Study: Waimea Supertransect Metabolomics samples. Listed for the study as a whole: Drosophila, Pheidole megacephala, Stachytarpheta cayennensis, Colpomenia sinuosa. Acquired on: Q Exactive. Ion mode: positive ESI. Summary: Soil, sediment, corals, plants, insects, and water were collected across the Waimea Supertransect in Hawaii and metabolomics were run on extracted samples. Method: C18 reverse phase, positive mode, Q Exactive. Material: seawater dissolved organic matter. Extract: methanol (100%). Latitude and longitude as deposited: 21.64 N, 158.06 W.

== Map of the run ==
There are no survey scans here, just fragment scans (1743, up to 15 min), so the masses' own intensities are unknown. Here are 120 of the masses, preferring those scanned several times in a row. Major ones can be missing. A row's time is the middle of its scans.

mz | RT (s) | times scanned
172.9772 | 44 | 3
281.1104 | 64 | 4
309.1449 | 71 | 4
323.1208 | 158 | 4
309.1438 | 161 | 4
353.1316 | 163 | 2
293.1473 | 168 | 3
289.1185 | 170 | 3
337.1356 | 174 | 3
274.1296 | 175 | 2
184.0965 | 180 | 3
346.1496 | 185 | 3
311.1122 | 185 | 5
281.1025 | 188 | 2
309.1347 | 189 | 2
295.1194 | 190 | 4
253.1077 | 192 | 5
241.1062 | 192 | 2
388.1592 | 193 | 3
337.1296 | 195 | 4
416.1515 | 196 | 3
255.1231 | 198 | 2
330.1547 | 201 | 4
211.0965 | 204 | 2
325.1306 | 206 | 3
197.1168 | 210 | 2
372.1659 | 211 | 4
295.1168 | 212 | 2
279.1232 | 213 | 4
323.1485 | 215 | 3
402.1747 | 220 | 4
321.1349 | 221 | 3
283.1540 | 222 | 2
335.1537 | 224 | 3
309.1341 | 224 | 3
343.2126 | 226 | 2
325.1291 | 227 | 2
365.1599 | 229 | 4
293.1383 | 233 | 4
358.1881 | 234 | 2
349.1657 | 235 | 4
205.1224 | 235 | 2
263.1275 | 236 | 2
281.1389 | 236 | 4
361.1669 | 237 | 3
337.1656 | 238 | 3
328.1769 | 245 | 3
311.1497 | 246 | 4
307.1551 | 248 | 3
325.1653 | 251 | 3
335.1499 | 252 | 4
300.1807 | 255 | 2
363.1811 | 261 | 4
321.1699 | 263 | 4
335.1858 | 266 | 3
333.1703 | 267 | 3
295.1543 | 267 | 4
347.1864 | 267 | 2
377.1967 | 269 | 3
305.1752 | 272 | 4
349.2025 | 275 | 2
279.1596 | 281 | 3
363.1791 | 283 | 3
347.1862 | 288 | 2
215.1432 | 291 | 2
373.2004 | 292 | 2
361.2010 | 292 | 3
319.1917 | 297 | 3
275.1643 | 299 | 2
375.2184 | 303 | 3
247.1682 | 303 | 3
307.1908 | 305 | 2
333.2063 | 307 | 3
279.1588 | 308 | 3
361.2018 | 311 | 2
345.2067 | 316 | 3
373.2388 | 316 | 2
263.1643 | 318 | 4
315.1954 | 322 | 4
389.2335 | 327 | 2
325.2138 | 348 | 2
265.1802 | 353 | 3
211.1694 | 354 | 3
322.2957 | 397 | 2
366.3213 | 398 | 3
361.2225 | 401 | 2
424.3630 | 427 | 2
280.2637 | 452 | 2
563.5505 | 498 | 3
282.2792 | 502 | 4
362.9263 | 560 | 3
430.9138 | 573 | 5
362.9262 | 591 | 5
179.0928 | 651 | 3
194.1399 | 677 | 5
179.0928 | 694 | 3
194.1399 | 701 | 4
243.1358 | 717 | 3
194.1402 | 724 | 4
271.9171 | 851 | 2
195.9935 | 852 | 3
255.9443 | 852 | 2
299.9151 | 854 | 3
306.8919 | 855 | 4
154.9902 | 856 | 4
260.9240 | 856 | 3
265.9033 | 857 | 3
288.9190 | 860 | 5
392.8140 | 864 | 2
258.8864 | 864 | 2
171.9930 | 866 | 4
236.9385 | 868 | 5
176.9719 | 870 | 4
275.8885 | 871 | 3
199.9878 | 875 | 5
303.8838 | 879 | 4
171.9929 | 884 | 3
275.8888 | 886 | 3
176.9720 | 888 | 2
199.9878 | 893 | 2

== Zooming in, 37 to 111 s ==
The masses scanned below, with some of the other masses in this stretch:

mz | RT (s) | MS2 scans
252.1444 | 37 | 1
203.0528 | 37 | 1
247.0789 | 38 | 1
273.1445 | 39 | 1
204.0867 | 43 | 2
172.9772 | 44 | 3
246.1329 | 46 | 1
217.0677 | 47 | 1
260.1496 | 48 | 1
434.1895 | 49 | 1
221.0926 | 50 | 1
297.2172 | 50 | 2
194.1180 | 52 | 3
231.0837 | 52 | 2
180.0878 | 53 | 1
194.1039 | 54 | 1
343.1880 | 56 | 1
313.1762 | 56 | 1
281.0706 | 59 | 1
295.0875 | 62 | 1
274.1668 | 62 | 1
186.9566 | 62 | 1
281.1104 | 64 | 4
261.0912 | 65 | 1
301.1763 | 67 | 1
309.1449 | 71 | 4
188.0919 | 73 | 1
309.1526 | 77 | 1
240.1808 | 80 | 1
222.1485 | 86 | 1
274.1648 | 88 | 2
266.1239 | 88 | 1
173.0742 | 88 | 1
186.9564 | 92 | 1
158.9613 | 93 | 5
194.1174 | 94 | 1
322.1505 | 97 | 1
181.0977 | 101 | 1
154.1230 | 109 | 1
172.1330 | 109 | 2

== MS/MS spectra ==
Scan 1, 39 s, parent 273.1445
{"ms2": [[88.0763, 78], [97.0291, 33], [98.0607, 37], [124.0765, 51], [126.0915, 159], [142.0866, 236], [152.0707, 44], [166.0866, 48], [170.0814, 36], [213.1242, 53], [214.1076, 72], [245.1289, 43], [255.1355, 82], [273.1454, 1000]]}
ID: Likely formula C12H20N2O5 ([M+H]+, ion C12H21N2O5+).
Chance of each structure for C12H20N2O5 [M+H]+: CC(=O)NC1C2COC(O2)C(N2CCOCC2)C1O (in silico), p=13%; CC(=O)NC1C2OCC(O2)C(O)C1N1CCOCC1 (in silico), p=5%; something else, p=82%
Peaks: 273.1454 = C12H21N2O5+ (precursor); 255.1355 = C12H19N2O4+ loss of H2O; 214.1076 = C10H16NO4+ loss of C2H5NO; 213.1242 = C10H17N2O3+ loss of C2H4O2; 170.0814 = C8H12NO3+; 166.0866 = C9H12NO2+; 152.0707 = C8H10NO2+; 142.0866 = C7H12NO2+; 126.0915 = C7H12NO+; 124.0765 = C7H10NO+; 98.0607 = C5H8NO+; 97.0291 = C5H5O2+; 88.0763 = C4H10NO+

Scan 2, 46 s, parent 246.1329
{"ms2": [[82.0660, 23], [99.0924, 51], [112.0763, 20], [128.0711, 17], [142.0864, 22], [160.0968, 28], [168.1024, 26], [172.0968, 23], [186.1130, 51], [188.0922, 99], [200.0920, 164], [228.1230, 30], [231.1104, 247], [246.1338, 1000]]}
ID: Likely formula C11H19NO5 ([M+H]+, ion C11H20NO5+).
Peaks: 246.1338 = C11H20NO5+ (precursor); 228.1230 = C11H18NO4+ loss of H2O; 200.0920 = C9H14NO4+ loss of C2H6O; 188.0922 = C8H14NO4+ loss of C3H6O; 186.1130 = C9H16NO3+ loss of C2H4O2; 172.0968 = C8H14NO3+ loss of C3H6O2; 168.1024 = C9H14NO2+ loss of C2H6O3; 160.0968 = C7H14NO3+ loss of C4H6O2; 142.0864 = C7H12NO2+; 128.0711 = C6H10NO2+; 112.0763 = C6H10NO+; 82.0660 = C5H8N+

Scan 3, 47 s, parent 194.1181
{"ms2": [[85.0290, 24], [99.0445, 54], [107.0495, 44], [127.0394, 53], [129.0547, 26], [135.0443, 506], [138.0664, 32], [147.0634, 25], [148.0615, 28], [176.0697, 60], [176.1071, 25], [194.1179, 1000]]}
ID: The ion is C11H16NO2+.
Peaks: 194.1179 = C11H16NO2+ (precursor); 176.1071 = C11H14NO+ loss of H2O; 135.0443 = C8H7O2+ loss of C3H9N; 107.0495 = C7H7O+ loss of C4H9NO; 99.0445 = C5H7O2+ loss of C6H9N; 85.0290 = C4H5O2+

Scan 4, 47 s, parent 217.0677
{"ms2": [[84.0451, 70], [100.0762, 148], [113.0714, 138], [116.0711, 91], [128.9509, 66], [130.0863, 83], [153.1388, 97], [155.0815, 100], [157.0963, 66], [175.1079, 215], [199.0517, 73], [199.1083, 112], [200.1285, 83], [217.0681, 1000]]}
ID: Formula: undetermined. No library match.

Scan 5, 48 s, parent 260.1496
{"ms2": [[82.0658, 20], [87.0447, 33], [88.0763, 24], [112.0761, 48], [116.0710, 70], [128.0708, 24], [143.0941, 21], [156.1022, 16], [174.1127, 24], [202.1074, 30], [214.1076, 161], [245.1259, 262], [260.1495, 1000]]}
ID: The ion is C12H22NO5+.
Peaks: 260.1495 = C12H22NO5+ (precursor); 214.1076 = C10H16NO4+ loss of C2H6O; 202.1074 = C9H16NO4+ loss of C3H6O; 174.1127 = C8H16NO3+ loss of C4H6O2; 156.1022 = C8H14NO2+; 128.0708 = C6H10NO2+; 116.0710 = C5H10NO2+; 112.0761 = C6H10NO+; 88.0763 = C4H10NO+; 87.0447 = C4H7O2+; 82.0658 = C5H8N+

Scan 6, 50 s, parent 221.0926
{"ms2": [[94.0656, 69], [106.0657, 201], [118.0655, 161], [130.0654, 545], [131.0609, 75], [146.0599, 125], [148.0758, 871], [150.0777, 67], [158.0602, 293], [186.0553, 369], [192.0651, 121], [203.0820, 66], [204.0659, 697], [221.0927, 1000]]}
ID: Likely formula C11H12N2O3 ([M+H]+, ion C11H13N2O3+).
Chance of each structure for C11H12N2O3 [M+H]+: 2-hydroxy-tryptophan, NC(Cc1c(O)[nH]c2ccccc12)C(=O)O, p=5%; 5-hydroxy-l-tryptophan, NC(Cc1c[nH]c2ccc(O)cc12)C(=O)O, p=5%; something else, p=90%
Peaks: 221.0927 = C11H13N2O3+ (precursor); 204.0659 = C11H10NO3+ loss of NH3; 203.0820 = C11H11N2O2+ loss of H2O; 192.0651 = C10H10NO3+ loss of CH3N; 186.0553 = C11H8NO2+ loss of H2O + NH3; 158.0602 = C10H8NO+ loss of CH5NO2; 148.0758 = C9H10NO+ loss of C2H3NO2; 146.0599 = C9H8NO+ loss of C2H5NO2; 131.0609 = C8H7N2+ loss of C3H6O3; 130.0654 = C9H8N+ loss of C2H5NO3; 118.0655 = C8H8N+; 106.0657 = C7H8N+; 94.0656 = C6H8N+

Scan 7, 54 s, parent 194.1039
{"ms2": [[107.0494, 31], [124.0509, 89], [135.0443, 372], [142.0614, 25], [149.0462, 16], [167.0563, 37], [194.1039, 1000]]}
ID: Likely formula C8H11N5O ([M+H]+, ion C8H12N5O+).
Chance of each structure for C8H11N5O [M+H]+: 2-(dimethylamino)-9-methyl-1H-purin-6-one, CN(C)c1nc2c(ncn2C)c(=O)[nH]1, p=16%; CN(C)c1nc(O)c2c(ncn2C)n1, p=7%; 2-(dimethylamino)-3-methyl-7H-purin-6-one, CN(C)c1nc(=O)c2[nH]cnc2n1C, p=4%; something else, p=73%
Peaks: 194.1039 = C8H12N5O+ (precursor); 149.0462 = C6H5N4O+ loss of C2H7N; 135.0443 = C6H5N3O+•; 124.0509 = C5H6N3O+ loss of C3H6N2

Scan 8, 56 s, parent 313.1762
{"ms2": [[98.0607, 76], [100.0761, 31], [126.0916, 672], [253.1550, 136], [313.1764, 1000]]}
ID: Best ion formula, uncertain: C15H25N2O5+.
Peaks: 313.1764 = C15H25N2O5+ (precursor); 253.1550 = C13H21N2O3+ loss of C2H4O2; 126.0916 = C7H12NO+; 100.0761 = C5H10NO+; 98.0607 = C5H8NO+

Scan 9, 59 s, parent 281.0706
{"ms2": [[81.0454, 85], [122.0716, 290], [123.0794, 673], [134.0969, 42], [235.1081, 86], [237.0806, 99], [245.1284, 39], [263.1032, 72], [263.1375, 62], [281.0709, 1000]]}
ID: Best ion formula, uncertain: C11H13N4O3S+.
Peaks: 281.0709 = C11H13N4O3S+ (precursor); 237.0806 = C10H13N4OS+ loss of CO2; 134.0969 = C9H12N+; 123.0794 = C6H9N3+•; 122.0716 = C6H8N3+; 81.0454 = C4H5N2+

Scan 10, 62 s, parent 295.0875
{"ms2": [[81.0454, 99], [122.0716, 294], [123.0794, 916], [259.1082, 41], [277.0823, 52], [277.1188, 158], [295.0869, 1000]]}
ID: Likely formula C12H14N4O3S ([M+H]+, ion C12H15N4O3S+).
Chance of each structure for C12H14N4O3S [M+H]+: Cc1ncc(Cn2c(C)c(CC(=O)O)sc2=O)c(N)n1 (in silico), p=14%; Cc1ncc(C[n+]2csc(C(O)C(=O)[O-])c2C)c(N)n1 (in silico), p=3%; something else, p=83%
Peaks: 295.0869 = C12H15N4O3S+ (precursor); 123.0794 = C6H9N3+•; 122.0716 = C6H8N3+; 81.0454 = C4H5N2+

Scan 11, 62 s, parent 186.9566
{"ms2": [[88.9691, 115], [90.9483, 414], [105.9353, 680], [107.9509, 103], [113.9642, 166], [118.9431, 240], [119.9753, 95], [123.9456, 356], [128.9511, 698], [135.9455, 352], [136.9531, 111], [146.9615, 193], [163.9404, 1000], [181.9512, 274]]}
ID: Reads as inorganic or metal-containing ion.

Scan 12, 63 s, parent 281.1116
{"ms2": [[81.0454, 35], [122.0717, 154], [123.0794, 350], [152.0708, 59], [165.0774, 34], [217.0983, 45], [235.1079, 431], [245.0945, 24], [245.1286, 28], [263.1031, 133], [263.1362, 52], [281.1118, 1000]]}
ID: Neutral losses: H2O to 263.1031, CH2O2 to 235.1079, C5H7NO3 to 152.0708. Small ions: 81.0454 C4H5N2+. Formula: undetermined. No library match.

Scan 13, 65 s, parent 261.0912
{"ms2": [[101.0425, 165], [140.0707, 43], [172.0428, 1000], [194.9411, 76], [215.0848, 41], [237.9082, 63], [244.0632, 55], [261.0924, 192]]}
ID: Likely formula C10H16N2O4S ([M+H]+, ion C10H17N2O4S+). Likely class: Carboxylic acids and derivatives.
Peaks: 261.0924 = C10H17N2O4S+ (precursor); 244.0632 = C10H14NO4S+ loss of NH3; 215.0848 = C9H15N2O2S+ loss of CH2O2; 172.0428 = C7H10NO2S+ loss of C3H7NO2; 140.0707 = C7H10NO2+; 101.0425 = C5H9S+

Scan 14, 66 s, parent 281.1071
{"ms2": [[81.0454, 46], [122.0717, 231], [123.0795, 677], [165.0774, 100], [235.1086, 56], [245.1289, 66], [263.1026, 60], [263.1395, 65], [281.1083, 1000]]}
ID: Tentatively Cc1ncc(Cn2c(C)c(CCO)sc2=O)c(N)n1 (C12H16N4O2S, [M+H]+).
Chance of each structure for C12H16N4O2S [M+H]+: Cc1ncc(Cn2c(C)c(CCO)sc2=O)c(N)n1, p=63%; something else, p=37%
Peaks: 281.1083 = C12H17N4O2S+ (precursor); 165.0774 = C7H9N4O+; 123.0795 = C6H9N3+•; 122.0717 = C6H8N3+; 81.0454 = C4H5N2+

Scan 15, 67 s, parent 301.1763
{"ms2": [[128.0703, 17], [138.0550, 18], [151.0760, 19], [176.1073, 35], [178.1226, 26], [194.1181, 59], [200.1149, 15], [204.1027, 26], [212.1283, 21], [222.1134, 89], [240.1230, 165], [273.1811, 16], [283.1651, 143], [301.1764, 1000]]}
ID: The ion is C14H25N2O5+.
Peaks: 301.1764 = C14H25N2O5+ (precursor); 283.1651 = C14H23N2O4+ loss of H2O; 273.1811 = C13H25N2O4+ loss of CO; 240.1230 = C12H18NO4+ loss of C2H7NO; 222.1134 = C12H16NO3+; 212.1283 = C11H18NO3+ loss of C3H7NO2; 204.1027 = C12H14NO2+; 194.1181 = C11H16NO2+; 178.1226 = C11H16NO+; 176.1073 = C11H14NO+; 151.0760 = C9H11O2+; 138.0550 = C7H8NO2+; 128.0703 = C6H10NO2+

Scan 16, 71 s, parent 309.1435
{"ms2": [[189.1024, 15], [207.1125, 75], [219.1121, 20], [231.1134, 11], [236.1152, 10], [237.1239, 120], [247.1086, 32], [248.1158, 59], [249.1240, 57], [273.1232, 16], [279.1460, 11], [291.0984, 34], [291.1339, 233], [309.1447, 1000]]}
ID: Best ion formula, uncertain: C15H21N2O5+.
Peaks: 309.1447 = C15H21N2O5+ (precursor); 291.1339 = C15H19N2O4+ loss of H2O; 273.1232 = C15H17N2O3+ loss of 2 H2O; 249.1240 = C13H17N2O3+ loss of C2H4O2; 248.1158 = C13H16N2O3+•; 247.1086 = C13H15N2O3+ loss of C2H6O2; 237.1239 = C12H17N2O3+ loss of C3H4O2; 231.1134 = C13H15N2O2+ loss of C2H6O3; 207.1125 = C11H15N2O2+; 189.1024 = C11H13N2O+

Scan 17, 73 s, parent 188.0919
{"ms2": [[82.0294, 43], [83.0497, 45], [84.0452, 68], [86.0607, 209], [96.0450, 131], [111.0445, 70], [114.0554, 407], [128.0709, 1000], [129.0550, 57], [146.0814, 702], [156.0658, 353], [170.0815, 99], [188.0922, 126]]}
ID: The ion is C8H14NO4+.
Peaks: 188.0922 = C8H14NO4+ (precursor); 170.0815 = C8H12NO3+ loss of H2O; 156.0658 = C7H10NO3+ loss of CH4O; 146.0814 = C6H12NO3+ loss of C2H2O; 129.0550 = C6H9O3+ loss of C2H5NO; 128.0709 = C6H10NO2+ loss of C2H4O2; 114.0554 = C5H8NO2+ loss of C3H6O2; 111.0445 = C6H7O2+ loss of C2H7NO2; 96.0450 = C5H6NO+ loss of C3H8O3; 86.0607 = C4H8NO+; 84.0452 = C4H6NO+; 83.0497 = C5H7O+; 82.0294 = C4H4NO+

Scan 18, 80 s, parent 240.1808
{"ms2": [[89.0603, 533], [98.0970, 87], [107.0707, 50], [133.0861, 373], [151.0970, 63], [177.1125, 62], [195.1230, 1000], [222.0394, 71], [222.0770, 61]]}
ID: Likely 3,6,9,12-Tetraoxatetradecan-1-ol, CCOCCOCCOCCOCCO (C10H22O5, [M+NH4]+).
Chance of each structure for C10H22O5 [M+NH4]+: 3,6,9,12-Tetraoxatetradecan-1-ol, CCOCCOCCOCCOCCO, p=72%; something else, p=28%
Peaks: 195.1230 = C8H19O5+ loss of C2H7N; 177.1125 = C8H17O4+; 151.0970 = C6H15O4+ (piece *OCCOCCOCCO); 107.0707 = C4H11O3+ (piece *OCCOCCO); 89.0603 = C4H9O2+

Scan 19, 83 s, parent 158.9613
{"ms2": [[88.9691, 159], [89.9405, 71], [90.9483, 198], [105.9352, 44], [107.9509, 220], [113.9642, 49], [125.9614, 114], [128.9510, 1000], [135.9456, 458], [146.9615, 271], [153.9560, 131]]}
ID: Reads as inorganic or metal-containing ion.

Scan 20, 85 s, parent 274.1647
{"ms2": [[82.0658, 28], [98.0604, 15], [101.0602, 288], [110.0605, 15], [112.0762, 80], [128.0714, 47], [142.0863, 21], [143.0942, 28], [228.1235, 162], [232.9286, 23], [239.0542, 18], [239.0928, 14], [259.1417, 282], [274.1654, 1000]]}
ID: Neutral losses: C2H6O to 228.1235. Formula candidates: C13H24NO5+, score 0.62. Top candidate: [M+H]+ of C13H23NO5. Assuming C13H24NO5+: fragment formulas: 228.1235 C11H18NO4+, 142.0863 C7H12NO2+, 128.0714 C6H10NO2+, 112.0762 C6H10NO+, 110.0605 C6H8NO+, 101.0602 C5H9O2+, 98.0604 C5H8NO+, 82.0658 C5H8N+. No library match.

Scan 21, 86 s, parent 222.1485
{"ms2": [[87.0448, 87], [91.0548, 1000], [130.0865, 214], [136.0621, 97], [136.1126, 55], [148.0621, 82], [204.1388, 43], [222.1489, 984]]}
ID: The ion is C13H20NO2+.
Peaks: 222.1489 = C13H20NO2+ (precursor); 204.1388 = C13H18NO+ loss of H2O; 136.1126 = C9H14N+ loss of C4H6O2; 130.0865 = C6H12NO2+ loss of C7H8; 91.0548 = C7H7+; 87.0448 = C4H7O2+

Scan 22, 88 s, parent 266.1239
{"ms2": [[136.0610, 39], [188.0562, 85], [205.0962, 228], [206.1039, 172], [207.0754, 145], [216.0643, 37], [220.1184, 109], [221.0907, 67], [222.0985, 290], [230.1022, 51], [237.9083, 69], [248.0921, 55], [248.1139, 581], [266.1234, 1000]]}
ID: Formula C10H19NO7 ([M+H]+), rings plus double bonds: 2. No structure assigned.
Peaks: 266.1234 = C10H20NO7+ (precursor); 248.1139 = C10H18NO6+ loss of H2O; 230.1022 = C10H16NO5+ loss of 2 H2O; 222.0985 = C8H16NO6+ loss of C2H4O; 220.1184 = C9H18NO5+ loss of CH2O2; 206.1039 = C8H16NO5+ loss of C2H4O2; 188.0562 = C7H10NO5+; 136.0610 = C4H10NO4+

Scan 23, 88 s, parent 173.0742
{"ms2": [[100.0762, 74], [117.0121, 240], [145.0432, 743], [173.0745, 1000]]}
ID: Likely formula C7H12N2OS ([M+H]+, ion C7H13N2OS+).
Chance of each structure for C7H12N2OS [M+H]+: 3-ethyl-2-ethylimino-1,3-thiazolidin-4-one, CCN=C1SCC(=O)N1CC, p=13%; 1,3-diethyl-2-sulfanylideneimidazolidin-4-one, CCN1CC(=O)N(CC)C1=S, p=9%; something else, p=78%
Peaks: 173.0745 = C7H13N2OS+ (precursor); 145.0432 = C5H9N2OS+ loss of C2H4; 117.0121 = C3H5N2OS+ loss of C4H8; 100.0762 = C5H10NO+ loss of C2H3NS

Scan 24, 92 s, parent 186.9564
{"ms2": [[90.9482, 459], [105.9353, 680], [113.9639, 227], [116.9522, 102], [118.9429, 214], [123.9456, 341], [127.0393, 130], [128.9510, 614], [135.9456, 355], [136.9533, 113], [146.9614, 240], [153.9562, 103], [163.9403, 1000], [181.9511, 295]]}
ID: Reads as inorganic or metal-containing ion.

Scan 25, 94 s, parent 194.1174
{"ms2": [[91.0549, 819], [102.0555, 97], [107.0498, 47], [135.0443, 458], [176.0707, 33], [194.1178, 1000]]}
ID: The ion is C11H16NO2+.
Chance of each structure for C11H16NO2 [M]+: benzyl-(carboxymethyl)-dimethylazanium, C[N+](C)(CC(=O)O)Cc1ccccc1, p=6%; (4-carboxyphenyl)methyl-trimethylazanium, C[N+](C)(C)Cc1ccc(C(=O)O)cc1, p=4%; something else, p=90%
Peaks: 194.1178 = C11H16NO2+ (precursor); 135.0443 = C8H7O2+ loss of C3H9N; 107.0498 = C7H7O+ loss of C4H9NO; 102.0555 = C4H8NO2+ loss of C7H8; 91.0549 = C7H7+

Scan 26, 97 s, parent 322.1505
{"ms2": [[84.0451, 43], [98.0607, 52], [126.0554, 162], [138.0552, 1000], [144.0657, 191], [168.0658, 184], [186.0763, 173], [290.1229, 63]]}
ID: Likely formula C13H23NO8 ([M+H]+, ion C13H24NO8+). Likely class: Organooxygen compounds.
Peaks: 290.1229 = C12H20NO7+ loss of CH4O; 186.0763 = C8H12NO4+; 168.0658 = C8H10NO3+; 144.0657 = C6H10NO3+; 138.0552 = C7H8NO2+; 126.0554 = C6H8NO2+; 98.0607 = C5H8NO+; 84.0451 = C4H6NO+

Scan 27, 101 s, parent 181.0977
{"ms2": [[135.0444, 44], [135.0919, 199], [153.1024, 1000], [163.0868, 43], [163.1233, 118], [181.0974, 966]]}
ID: The ion is C9H13N2O2+.
Peaks: 181.0974 = C9H13N2O2+ (precursor); 163.0868 = C9H11N2O+ loss of H2O; 153.1024 = C8H13N2O+ loss of CO; 135.0919 = C8H11N2+ loss of CH2O2; 135.0444 = C8H7O2+ loss of CH6N2

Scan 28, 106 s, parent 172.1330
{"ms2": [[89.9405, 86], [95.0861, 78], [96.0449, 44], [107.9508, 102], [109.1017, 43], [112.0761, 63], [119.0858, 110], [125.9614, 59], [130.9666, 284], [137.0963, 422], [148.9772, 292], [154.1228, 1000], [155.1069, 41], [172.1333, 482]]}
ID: Level 3: C9H17NO2 | [M+H]+ | gabapentin or isomer | NCC1(CC(=O)O)CCCCC1.
Peaks: 172.1333 = C9H18NO2+ (precursor); 155.1069 = C9H15O2+ loss of NH3; 154.1228 = C9H16NO+ loss of H2O; 137.0963 = C9H13O+ loss of H2O + NH3; 119.0858 = C9H11+ loss of 2 H2O + NH3; 109.1017 = C8H13+ loss of CH5NO2; 95.0861 = C7H11+ loss of C2H7NO2

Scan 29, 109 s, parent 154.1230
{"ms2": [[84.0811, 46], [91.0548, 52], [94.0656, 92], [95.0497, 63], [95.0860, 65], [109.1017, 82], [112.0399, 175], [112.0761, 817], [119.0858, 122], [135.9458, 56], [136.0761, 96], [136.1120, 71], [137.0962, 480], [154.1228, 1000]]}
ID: The ion is C9H16NO+.
Peaks: 154.1228 = C9H16NO+ (precursor); 137.0962 = C9H13O+ loss of NH3; 136.1120 = C9H14N+ loss of H2O; 119.0858 = C9H11+ loss of H2O + NH3; 112.0761 = C6H10NO+ loss of C3H6; 109.1017 = C8H13+ loss of CH3NO; 95.0860 = C7H11+ loss of C2H5NO; 95.0497 = C6H7O+ loss of C3H9N; 94.0656 = C6H8N+ loss of C3H8O; 91.0548 = C7H7+; 84.0811 = C5H10N+ loss of C4H6O

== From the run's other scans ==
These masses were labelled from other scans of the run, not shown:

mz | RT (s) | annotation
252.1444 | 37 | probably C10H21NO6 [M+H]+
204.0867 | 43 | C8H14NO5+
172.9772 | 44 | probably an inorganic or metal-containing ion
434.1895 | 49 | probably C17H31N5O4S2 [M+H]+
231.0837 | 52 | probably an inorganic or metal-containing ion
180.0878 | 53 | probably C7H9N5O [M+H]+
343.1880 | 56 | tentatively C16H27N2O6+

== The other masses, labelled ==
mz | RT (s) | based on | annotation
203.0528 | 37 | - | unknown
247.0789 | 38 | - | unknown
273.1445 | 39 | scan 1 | probably C12H20N2O5 [M+H]+
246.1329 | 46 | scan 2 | probably C11H19NO5 [M+H]+
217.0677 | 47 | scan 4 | unknown
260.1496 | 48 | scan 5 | C12H22NO5+
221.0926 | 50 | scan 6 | probably C11H12N2O3 [M+H]+
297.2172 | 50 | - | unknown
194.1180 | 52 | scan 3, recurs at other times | C11H16NO2+ (perhaps background, or a peak's tail)
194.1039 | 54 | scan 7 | probably C8H11N5O [M+H]+
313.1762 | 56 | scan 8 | tentatively C15H25N2O5+
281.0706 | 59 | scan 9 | tentatively C11H13N4O3S+
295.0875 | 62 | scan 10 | probably C12H14N4O3S [M+H]+
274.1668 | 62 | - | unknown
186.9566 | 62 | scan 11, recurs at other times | probably an inorganic or metal-containing ion (perhaps background, or a peak's tail)
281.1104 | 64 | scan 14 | tentatively Cc1ncc(Cn2c(C)c(CCO)sc2=O)c(N)n1, C12H16N4O2S [M+H]+
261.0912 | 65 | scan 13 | probably C10H16N2O4S [M+H]+
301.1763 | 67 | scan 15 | C14H25N2O5+
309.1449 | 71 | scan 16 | tentatively C15H21N2O5+
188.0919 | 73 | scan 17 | C8H14NO4+
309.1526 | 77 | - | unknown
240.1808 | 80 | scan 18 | likely 3,6,9,12-Tetraoxatetradecan-1-ol, C10H22O5 [M+NH4]+, usually a lab contaminant
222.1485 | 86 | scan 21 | C13H20NO2+
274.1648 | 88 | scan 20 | unknown
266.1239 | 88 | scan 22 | probably C10H19NO7 [M+H]+
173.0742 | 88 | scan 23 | probably C7H12N2OS [M+H]+
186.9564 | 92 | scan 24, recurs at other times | probably an inorganic or metal-containing ion (perhaps background, or a peak's tail)
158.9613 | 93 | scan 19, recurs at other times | probably an inorganic or metal-containing ion (perhaps background, or a peak's tail)
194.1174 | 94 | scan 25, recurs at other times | C11H16NO2+ (perhaps background, or a peak's tail)
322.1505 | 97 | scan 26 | probably C13H23NO8 [M+H]+
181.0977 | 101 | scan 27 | C9H13N2O2+
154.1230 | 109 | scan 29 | C9H16NO+
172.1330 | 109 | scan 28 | tentatively gabapentin or an isomer, C9H17NO2 [M+H]+